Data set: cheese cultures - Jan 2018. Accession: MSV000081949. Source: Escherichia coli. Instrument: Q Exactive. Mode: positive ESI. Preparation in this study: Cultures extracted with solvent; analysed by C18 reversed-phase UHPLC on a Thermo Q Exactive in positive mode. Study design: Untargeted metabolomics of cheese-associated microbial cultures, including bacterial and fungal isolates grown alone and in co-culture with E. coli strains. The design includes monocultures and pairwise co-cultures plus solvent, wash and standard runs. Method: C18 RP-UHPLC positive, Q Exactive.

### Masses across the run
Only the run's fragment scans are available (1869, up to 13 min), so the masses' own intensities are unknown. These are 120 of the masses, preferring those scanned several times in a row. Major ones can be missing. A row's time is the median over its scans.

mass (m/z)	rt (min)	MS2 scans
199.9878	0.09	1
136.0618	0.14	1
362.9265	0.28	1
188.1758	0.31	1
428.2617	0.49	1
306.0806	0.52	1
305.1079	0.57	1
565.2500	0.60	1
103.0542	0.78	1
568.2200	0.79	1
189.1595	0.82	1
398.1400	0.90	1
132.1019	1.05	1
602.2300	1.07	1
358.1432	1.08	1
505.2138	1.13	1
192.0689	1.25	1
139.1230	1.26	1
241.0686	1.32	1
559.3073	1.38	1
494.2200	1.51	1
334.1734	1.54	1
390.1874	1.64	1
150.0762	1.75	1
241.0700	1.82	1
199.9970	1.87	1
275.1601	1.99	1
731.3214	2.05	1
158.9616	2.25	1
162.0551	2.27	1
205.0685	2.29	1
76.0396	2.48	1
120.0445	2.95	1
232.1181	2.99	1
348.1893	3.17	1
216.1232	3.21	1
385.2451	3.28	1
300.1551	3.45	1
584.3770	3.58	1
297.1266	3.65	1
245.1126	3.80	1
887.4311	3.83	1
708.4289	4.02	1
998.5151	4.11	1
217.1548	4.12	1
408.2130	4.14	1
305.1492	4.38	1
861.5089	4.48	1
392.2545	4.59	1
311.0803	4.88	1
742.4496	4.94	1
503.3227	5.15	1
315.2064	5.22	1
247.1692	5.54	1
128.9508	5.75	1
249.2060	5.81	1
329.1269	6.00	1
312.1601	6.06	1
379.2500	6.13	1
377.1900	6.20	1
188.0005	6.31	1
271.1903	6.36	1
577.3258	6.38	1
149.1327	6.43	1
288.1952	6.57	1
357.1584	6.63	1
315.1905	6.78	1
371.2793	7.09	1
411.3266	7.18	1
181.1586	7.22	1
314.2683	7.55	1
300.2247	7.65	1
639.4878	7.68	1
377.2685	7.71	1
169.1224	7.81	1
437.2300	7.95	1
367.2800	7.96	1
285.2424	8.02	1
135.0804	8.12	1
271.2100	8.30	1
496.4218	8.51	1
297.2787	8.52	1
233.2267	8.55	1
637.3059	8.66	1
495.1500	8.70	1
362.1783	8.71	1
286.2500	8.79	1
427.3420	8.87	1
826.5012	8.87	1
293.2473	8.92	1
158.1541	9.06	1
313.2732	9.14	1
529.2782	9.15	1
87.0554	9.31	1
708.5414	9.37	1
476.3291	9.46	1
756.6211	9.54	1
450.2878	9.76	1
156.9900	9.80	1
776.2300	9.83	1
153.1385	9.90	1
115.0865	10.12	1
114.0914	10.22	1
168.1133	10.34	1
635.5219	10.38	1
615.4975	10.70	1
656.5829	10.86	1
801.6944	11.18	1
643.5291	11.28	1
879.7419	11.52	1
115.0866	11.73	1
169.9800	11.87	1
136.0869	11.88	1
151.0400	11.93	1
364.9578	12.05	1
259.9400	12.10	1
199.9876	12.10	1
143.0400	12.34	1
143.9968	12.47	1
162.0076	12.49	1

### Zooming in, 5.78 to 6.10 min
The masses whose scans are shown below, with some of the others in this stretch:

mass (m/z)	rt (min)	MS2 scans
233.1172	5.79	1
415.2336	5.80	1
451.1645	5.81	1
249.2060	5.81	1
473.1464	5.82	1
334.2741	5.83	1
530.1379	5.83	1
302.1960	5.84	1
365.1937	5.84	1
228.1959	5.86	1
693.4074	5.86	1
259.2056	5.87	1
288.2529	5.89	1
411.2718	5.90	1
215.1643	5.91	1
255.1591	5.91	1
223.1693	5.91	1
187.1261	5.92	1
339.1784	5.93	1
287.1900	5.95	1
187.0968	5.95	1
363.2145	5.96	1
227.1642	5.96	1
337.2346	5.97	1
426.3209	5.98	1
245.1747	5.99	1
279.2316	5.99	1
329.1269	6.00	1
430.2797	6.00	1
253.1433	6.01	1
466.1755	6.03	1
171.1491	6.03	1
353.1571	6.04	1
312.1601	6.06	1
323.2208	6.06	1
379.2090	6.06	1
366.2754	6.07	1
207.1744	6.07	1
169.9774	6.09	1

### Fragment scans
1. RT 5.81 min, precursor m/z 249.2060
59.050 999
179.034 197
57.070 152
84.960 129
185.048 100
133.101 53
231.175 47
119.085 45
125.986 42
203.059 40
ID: Composition C13H29O4+; not identified further. Likely class: Organooxygen compounds.
Peaks:
  57.070 C4H9+
  59.050 C3H7O+
  119.085 C9H11+
  133.101 C10H13+

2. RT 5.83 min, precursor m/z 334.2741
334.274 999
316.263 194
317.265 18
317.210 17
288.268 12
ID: Composition C21H36NO2+; not identified further.
Peaks:
  288.268 C20H34N+ (loss of CH2O2)
  316.263 C21H34NO+ (loss of H2O)
  334.274 C21H36NO2+ (precursor)

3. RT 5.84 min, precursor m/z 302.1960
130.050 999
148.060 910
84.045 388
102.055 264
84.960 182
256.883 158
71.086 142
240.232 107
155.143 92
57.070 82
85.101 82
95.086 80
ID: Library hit: Glu-C10:0; C15H27NO5; [M+H]+; CCCCCCCCCC(=O)NC(CCC(=O)O)C(=O)O. No standard was run, so an isomer is possible.
Peaks:
  57.070 C4H9+
  71.086 C5H11+
  84.045 C4H6NO+
  85.101 C6H13+
  95.086 C7H11+
  102.055 C4H8NO2+
  130.050 C5H8NO3+
  148.060 C5H10NO4+
  155.143 C10H19O+

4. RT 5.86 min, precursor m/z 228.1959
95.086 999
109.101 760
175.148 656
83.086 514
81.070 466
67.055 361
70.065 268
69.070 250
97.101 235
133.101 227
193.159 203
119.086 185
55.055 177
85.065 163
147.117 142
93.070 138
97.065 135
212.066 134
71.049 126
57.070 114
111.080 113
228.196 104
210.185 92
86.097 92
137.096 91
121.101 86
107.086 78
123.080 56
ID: Composition C13H26NO2+; not identified further.
Peaks:
  55.055 C4H7+
  57.070 C4H9+
  67.055 C5H7+
  69.070 C5H9+
  70.065 C4H8N+
  71.049 C4H7O+
  81.070 C6H9+
  83.086 C6H11+
  85.065 C5H9O+
  86.097 C5H12N+
  93.070 C7H9+
  95.086 C7H11+
  97.065 C6H9O+
  97.101 C7H13+
  107.086 C8H11+
  109.101 C8H13+
  111.080 C7H11O+
  119.086 C9H11+
  121.101 C9H13+
  123.080 C8H11O+
  133.101 C10H13+
  147.117 C11H15+
  175.148 C13H19+ (loss of 2 H2O + NH3)
  193.159 C13H21O+ (loss of H2O + NH3)
  210.185 C13H24NO+ (loss of H2O)
  228.196 C13H26NO2+ (precursor)

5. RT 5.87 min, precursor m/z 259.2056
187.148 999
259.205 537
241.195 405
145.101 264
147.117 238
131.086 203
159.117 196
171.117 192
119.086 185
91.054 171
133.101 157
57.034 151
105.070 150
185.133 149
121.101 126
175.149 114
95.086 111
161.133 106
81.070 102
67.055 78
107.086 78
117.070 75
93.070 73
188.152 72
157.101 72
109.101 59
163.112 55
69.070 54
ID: Composition C18H27O+; not identified further.
Peaks:
  57.034 C3H5O+
  67.055 C5H7+
  69.070 C5H9+
  81.070 C6H9+
  91.054 C7H7+
  93.070 C7H9+
  95.086 C7H11+
  105.070 C8H9+
  107.086 C8H11+
  109.101 C8H13+
  117.070 C9H9+
  119.086 C9H11+
  121.101 C9H13+
  131.086 C10H11+
  133.101 C10H13+
  145.101 C11H13+
  147.117 C11H15+
  157.101 C12H13+
  159.117 C12H15+
  161.133 C12H17+ (loss of C6H10O)
  163.112 C11H15O+ (loss of C7H12)
  171.117 C13H15+ (loss of C5H12O)
  175.149 C13H19+ (loss of C5H8O)
  185.133 C14H17+ (loss of C4H10O)
  187.148 C14H19+ (loss of C4H8O)
  241.195 C18H25+ (loss of H2O)
  259.205 C18H27O+ (precursor)

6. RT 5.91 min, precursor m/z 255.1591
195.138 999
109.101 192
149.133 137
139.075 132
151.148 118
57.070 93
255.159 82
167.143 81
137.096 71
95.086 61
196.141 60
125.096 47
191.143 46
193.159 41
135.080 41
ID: Composition C14H23O4+; not identified further.
Peaks:
  57.070 C4H9+
  95.086 C7H11+
  109.101 C8H13+
  125.096 C8H13O+
  135.080 C9H11O+
  137.096 C9H13O+
  139.075 C8H11O2+
  149.133 C11H17+
  151.148 C11H19+
  167.143 C11H19O+ (loss of C3H4O3)
  191.143 C13H19O+ (loss of CH2O2 + H2O)
  193.159 C13H21O+ (loss of CH2O3)
  195.138 C12H19O2+ (loss of C2H4O2)
  255.159 C14H23O4+ (precursor)

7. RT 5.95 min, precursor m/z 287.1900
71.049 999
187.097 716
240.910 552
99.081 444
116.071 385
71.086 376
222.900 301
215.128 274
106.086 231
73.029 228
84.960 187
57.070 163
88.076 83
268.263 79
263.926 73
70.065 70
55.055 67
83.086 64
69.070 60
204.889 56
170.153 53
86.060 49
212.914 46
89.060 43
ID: Low-mass fragments fit 99.081 C6H11O+, 88.076 C4H10NO+, 83.086 C6H11+, 73.029 C3H5O2+, 71.086 C5H11+, 71.049 C4H7O+, 70.065 C4H8N+, 69.070 C5H9+, 57.070 C4H9+, 55.055 C4H7+.

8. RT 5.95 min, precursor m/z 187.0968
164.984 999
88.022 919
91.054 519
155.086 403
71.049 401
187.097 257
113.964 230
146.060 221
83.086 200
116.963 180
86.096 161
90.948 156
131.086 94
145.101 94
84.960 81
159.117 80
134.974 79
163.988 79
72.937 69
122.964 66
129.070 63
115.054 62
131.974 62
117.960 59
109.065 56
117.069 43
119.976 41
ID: Low-mass fragments fit 129.070 C10H9+, 109.065 C7H9O+, 83.086 C6H11+, 71.049 C4H7O+.

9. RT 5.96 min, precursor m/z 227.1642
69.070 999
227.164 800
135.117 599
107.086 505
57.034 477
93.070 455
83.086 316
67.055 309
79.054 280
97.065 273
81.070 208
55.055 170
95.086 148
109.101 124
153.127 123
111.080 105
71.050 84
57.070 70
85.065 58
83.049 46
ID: Composition C13H23O3+; not identified further.
Peaks:
  55.055 C4H7+
  57.034 C3H5O+
  57.070 C4H9+
  67.055 C5H7+
  69.070 C5H9+
  71.050 C4H7O+
  79.054 C6H7+
  81.070 C6H9+
  83.049 C5H7O+
  83.086 C6H11+
  85.065 C5H9O+
  93.070 C7H9+
  95.086 C7H11+
  97.065 C6H9O+
  107.086 C8H11+
  109.101 C8H13+
  111.080 C7H11O+
  135.117 C10H15+ (loss of C3H8O3)
  153.127 C10H17O+ (loss of C3H6O2)
  227.164 C13H23O3+ (precursor)

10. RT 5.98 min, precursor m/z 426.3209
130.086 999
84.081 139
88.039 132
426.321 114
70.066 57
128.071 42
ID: Ion C24H44NO5+, likely [M+H]+ of C24H43NO5; structure open.
Peaks:
  70.066 C4H8N+
  84.081 C5H10N+
  88.039 C3H6NO2+
  128.071 C6H10NO2+
  130.086 C6H12NO2+
  426.321 C24H44NO5+ (precursor)

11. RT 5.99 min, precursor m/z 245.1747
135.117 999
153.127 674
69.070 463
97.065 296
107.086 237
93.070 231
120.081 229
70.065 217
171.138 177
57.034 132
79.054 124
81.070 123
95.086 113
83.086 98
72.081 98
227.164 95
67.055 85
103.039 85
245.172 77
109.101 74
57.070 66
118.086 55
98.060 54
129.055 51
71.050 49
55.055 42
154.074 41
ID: C13H25O4+ fits the precursor's mass; [M+H]+ of C13H24O4. Structure not assigned.
Peaks:
  55.055 C4H7+
  57.034 C3H5O+
  57.070 C4H9+
  67.055 C5H7+
  69.070 C5H9+
  71.050 C4H7O+
  79.054 C6H7+
  81.070 C6H9+
  83.086 C6H11+
  93.070 C7H9+
  95.086 C7H11+
  97.065 C6H9O+
  103.039 C4H7O3+
  107.086 C8H11+
  109.101 C8H13+
  129.055 C6H9O3+
  135.117 C10H15+
  153.127 C10H17O+ (loss of C3H8O3)
  171.138 C10H19O2+ (loss of C3H6O2)
  227.164 C13H23O3+ (loss of H2O)
  245.172 C13H25O4+ (precursor)

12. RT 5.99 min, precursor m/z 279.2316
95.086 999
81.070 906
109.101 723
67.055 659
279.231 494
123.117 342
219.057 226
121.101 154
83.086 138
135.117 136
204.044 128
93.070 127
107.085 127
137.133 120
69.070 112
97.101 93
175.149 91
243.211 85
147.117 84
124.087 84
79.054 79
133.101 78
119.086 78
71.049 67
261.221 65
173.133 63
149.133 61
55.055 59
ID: Composition C18H31O2+; not identified further. Likely class: Fatty Acyls.
Peaks:
  55.055 C4H7+
  67.055 C5H7+
  69.070 C5H9+
  71.049 C4H7O+
  79.054 C6H7+
  81.070 C6H9+
  83.086 C6H11+
  93.070 C7H9+
  95.086 C7H11+
  97.101 C7H13+
  107.085 C8H11+
  109.101 C8H13+
  119.086 C9H11+
  121.101 C9H13+
  123.117 C9H15+
  133.101 C10H13+
  135.117 C10H15+
  137.133 C10H17+
  147.117 C11H15+
  149.133 C11H17+
  175.149 C13H19+
  243.211 C18H27+ (loss of 2 H2O)
  261.221 C18H29O+ (loss of H2O)
  279.231 C18H31O2+ (precursor)

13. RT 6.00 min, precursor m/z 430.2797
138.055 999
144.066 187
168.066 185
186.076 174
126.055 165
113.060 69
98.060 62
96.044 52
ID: Composition C22H40NO7+; not identified further. Likely class: Organooxygen compounds.
Chance of each structure for C22H41NO8 [M+H-H2O]+:
  CCCCCCCCCCCC(O)CC(=O)OC1C(O)C(CO)OC(O)C1NC(C)=O, p=0.09
  something else, p=0.91
Peaks:
  96.044 C5H6NO+
  98.060 C5H8NO+
  113.060 C6H9O2+
  126.055 C6H8NO2+
  138.055 C7H8NO2+
  144.066 C6H10NO3+
  168.066 C8H10NO3+
  186.076 C8H12NO4+

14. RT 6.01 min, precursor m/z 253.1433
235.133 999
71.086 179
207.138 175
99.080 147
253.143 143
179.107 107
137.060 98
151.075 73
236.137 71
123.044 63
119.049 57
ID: Ion C14H21O4+, likely [M+H]+ of C14H20O4; structure open.
Peaks:
  71.086 C5H11+
  99.080 C6H11O+
  119.049 C8H7O+
  123.044 C7H7O2+
  137.060 C8H9O2+
  151.075 C9H11O2+
  179.107 C11H15O2+ (loss of C3H6O2)
  207.138 C13H19O2+ (loss of CH2O2)
  235.133 C14H19O3+ (loss of H2O)
  253.143 C14H21O4+ (precursor)

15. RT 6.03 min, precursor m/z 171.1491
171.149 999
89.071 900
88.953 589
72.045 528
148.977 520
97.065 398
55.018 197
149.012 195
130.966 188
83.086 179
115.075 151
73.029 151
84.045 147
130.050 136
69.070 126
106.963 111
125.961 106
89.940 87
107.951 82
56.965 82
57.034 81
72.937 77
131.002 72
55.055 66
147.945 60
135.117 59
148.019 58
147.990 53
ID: Composition C9H19N2O+; not identified further.
Chance of each structure for C9H18N2O [M+H]+:
  3-Cyclohexyl-1,1-dimethylurea, CN(C)C(=O)NC1CCCCC1, p=0.37
  something else, p=0.63
Peaks:
  55.018 C3H3O+
  55.055 C4H7+
  57.034 C3H5O+
  69.070 C5H9+
  72.045 C3H6NO+ (loss of C6H13N)
  83.086 C6H11+ (loss of C3H8N2O)
  84.045 C4H6NO+ (loss of C5H13N)
  89.071 C3H9N2O+ (loss of C6H10)
  97.065 C6H9O+ (loss of C3H10N2)
  171.149 C9H19N2O+ (precursor)

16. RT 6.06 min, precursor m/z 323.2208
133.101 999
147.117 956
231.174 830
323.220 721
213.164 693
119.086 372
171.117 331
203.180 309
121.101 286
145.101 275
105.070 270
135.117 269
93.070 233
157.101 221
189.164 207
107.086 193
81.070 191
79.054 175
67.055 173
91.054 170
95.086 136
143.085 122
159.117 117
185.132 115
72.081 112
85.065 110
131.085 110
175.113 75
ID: Composition C19H31O4+; not identified further.
Peaks:
  67.055 C5H7+
  79.054 C6H7+
  81.070 C6H9+
  85.065 C5H9O+
  91.054 C7H7+
  93.070 C7H9+
  95.086 C7H11+
  105.070 C8H9+
  107.086 C8H11+
  119.086 C9H11+
  121.101 C9H13+
  131.085 C10H11+
  133.101 C10H13+
  135.117 C10H15+
  143.085 C11H11+
  145.101 C11H13+
  147.117 C11H15+
  157.101 C12H13+
  159.117 C12H15+
  171.117 C13H15+
  189.164 C14H21+
  203.180 C15H23+
  213.164 C16H21+
  231.174 C16H23O+ (loss of C3H8O3)
  323.220 C19H31O4+ (precursor)

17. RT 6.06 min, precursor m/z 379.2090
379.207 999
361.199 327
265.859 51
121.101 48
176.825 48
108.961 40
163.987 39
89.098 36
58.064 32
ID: Neutral losses: H2O to 361.199. Low-mass fragments fit 121.101 C9H13+.

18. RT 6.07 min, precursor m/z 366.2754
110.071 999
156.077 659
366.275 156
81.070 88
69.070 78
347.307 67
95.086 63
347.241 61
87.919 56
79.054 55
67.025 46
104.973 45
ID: Ion C20H36N3O3+, likely [M+H]+ of C20H35N3O3; structure open. Likely class: Carboxylic acids and derivatives.
Chance of each structure for C20H35N3O3 [M+H]+:
  C14:0 N-Acyl Histidine, CCCCCCCCCCCCCC(=O)NC(Cc1cnc[nH]1)C(=O)O, p=0.14
  something else, p=0.86
Peaks:
  69.070 C5H9+
  79.054 C6H7+
  81.070 C6H9+
  95.086 C7H11+
  110.071 C5H8N3+
  156.077 C6H10N3O2+
  366.275 C20H36N3O3+ (precursor)

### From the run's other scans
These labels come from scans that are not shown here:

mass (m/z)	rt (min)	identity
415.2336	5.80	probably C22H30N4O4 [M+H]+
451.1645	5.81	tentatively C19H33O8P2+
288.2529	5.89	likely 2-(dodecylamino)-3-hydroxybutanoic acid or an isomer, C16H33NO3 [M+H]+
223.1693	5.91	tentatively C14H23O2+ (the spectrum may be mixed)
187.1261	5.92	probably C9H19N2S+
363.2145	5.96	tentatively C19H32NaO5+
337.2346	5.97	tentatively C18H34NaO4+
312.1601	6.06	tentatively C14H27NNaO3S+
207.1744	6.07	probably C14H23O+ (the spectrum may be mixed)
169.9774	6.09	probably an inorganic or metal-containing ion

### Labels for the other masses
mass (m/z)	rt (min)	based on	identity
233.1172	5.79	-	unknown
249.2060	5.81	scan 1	C13H29O4+
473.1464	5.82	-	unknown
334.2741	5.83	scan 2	C21H36NO2+
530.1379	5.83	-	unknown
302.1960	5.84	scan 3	putatively Glu-C10:0, C15H27NO5 [M+H]+
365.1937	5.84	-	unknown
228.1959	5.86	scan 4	C13H26NO2+
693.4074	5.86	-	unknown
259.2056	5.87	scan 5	C18H27O+
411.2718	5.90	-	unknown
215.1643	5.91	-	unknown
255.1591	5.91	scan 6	C14H23O4+
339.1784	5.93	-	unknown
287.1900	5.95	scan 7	unknown
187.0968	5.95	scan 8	unknown
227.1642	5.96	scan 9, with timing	probably [M+H-H2O]+ of the molecule that gives 245.1747 (C13H24O4)
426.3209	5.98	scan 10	probably C24H43NO5 [M+H]+
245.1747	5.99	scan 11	probably C13H24O4 [M+H]+
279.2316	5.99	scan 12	C18H31O2+
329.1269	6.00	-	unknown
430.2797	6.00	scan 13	C22H40NO7+
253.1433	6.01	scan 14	probably C14H20O4 [M+H]+
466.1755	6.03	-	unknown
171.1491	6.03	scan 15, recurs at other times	C9H19N2O+ (perhaps background, or a peak's tail)
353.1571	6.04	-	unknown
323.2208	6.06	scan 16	C19H31O4+
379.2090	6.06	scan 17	unknown
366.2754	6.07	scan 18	probably C20H35N3O3 [M+H]+

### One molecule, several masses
- At 5.99 min, 2 masses probably come from one molecule, C13H24O4: 245.1747 [M+H]+ and 227.1642 [M+H-H2O]+.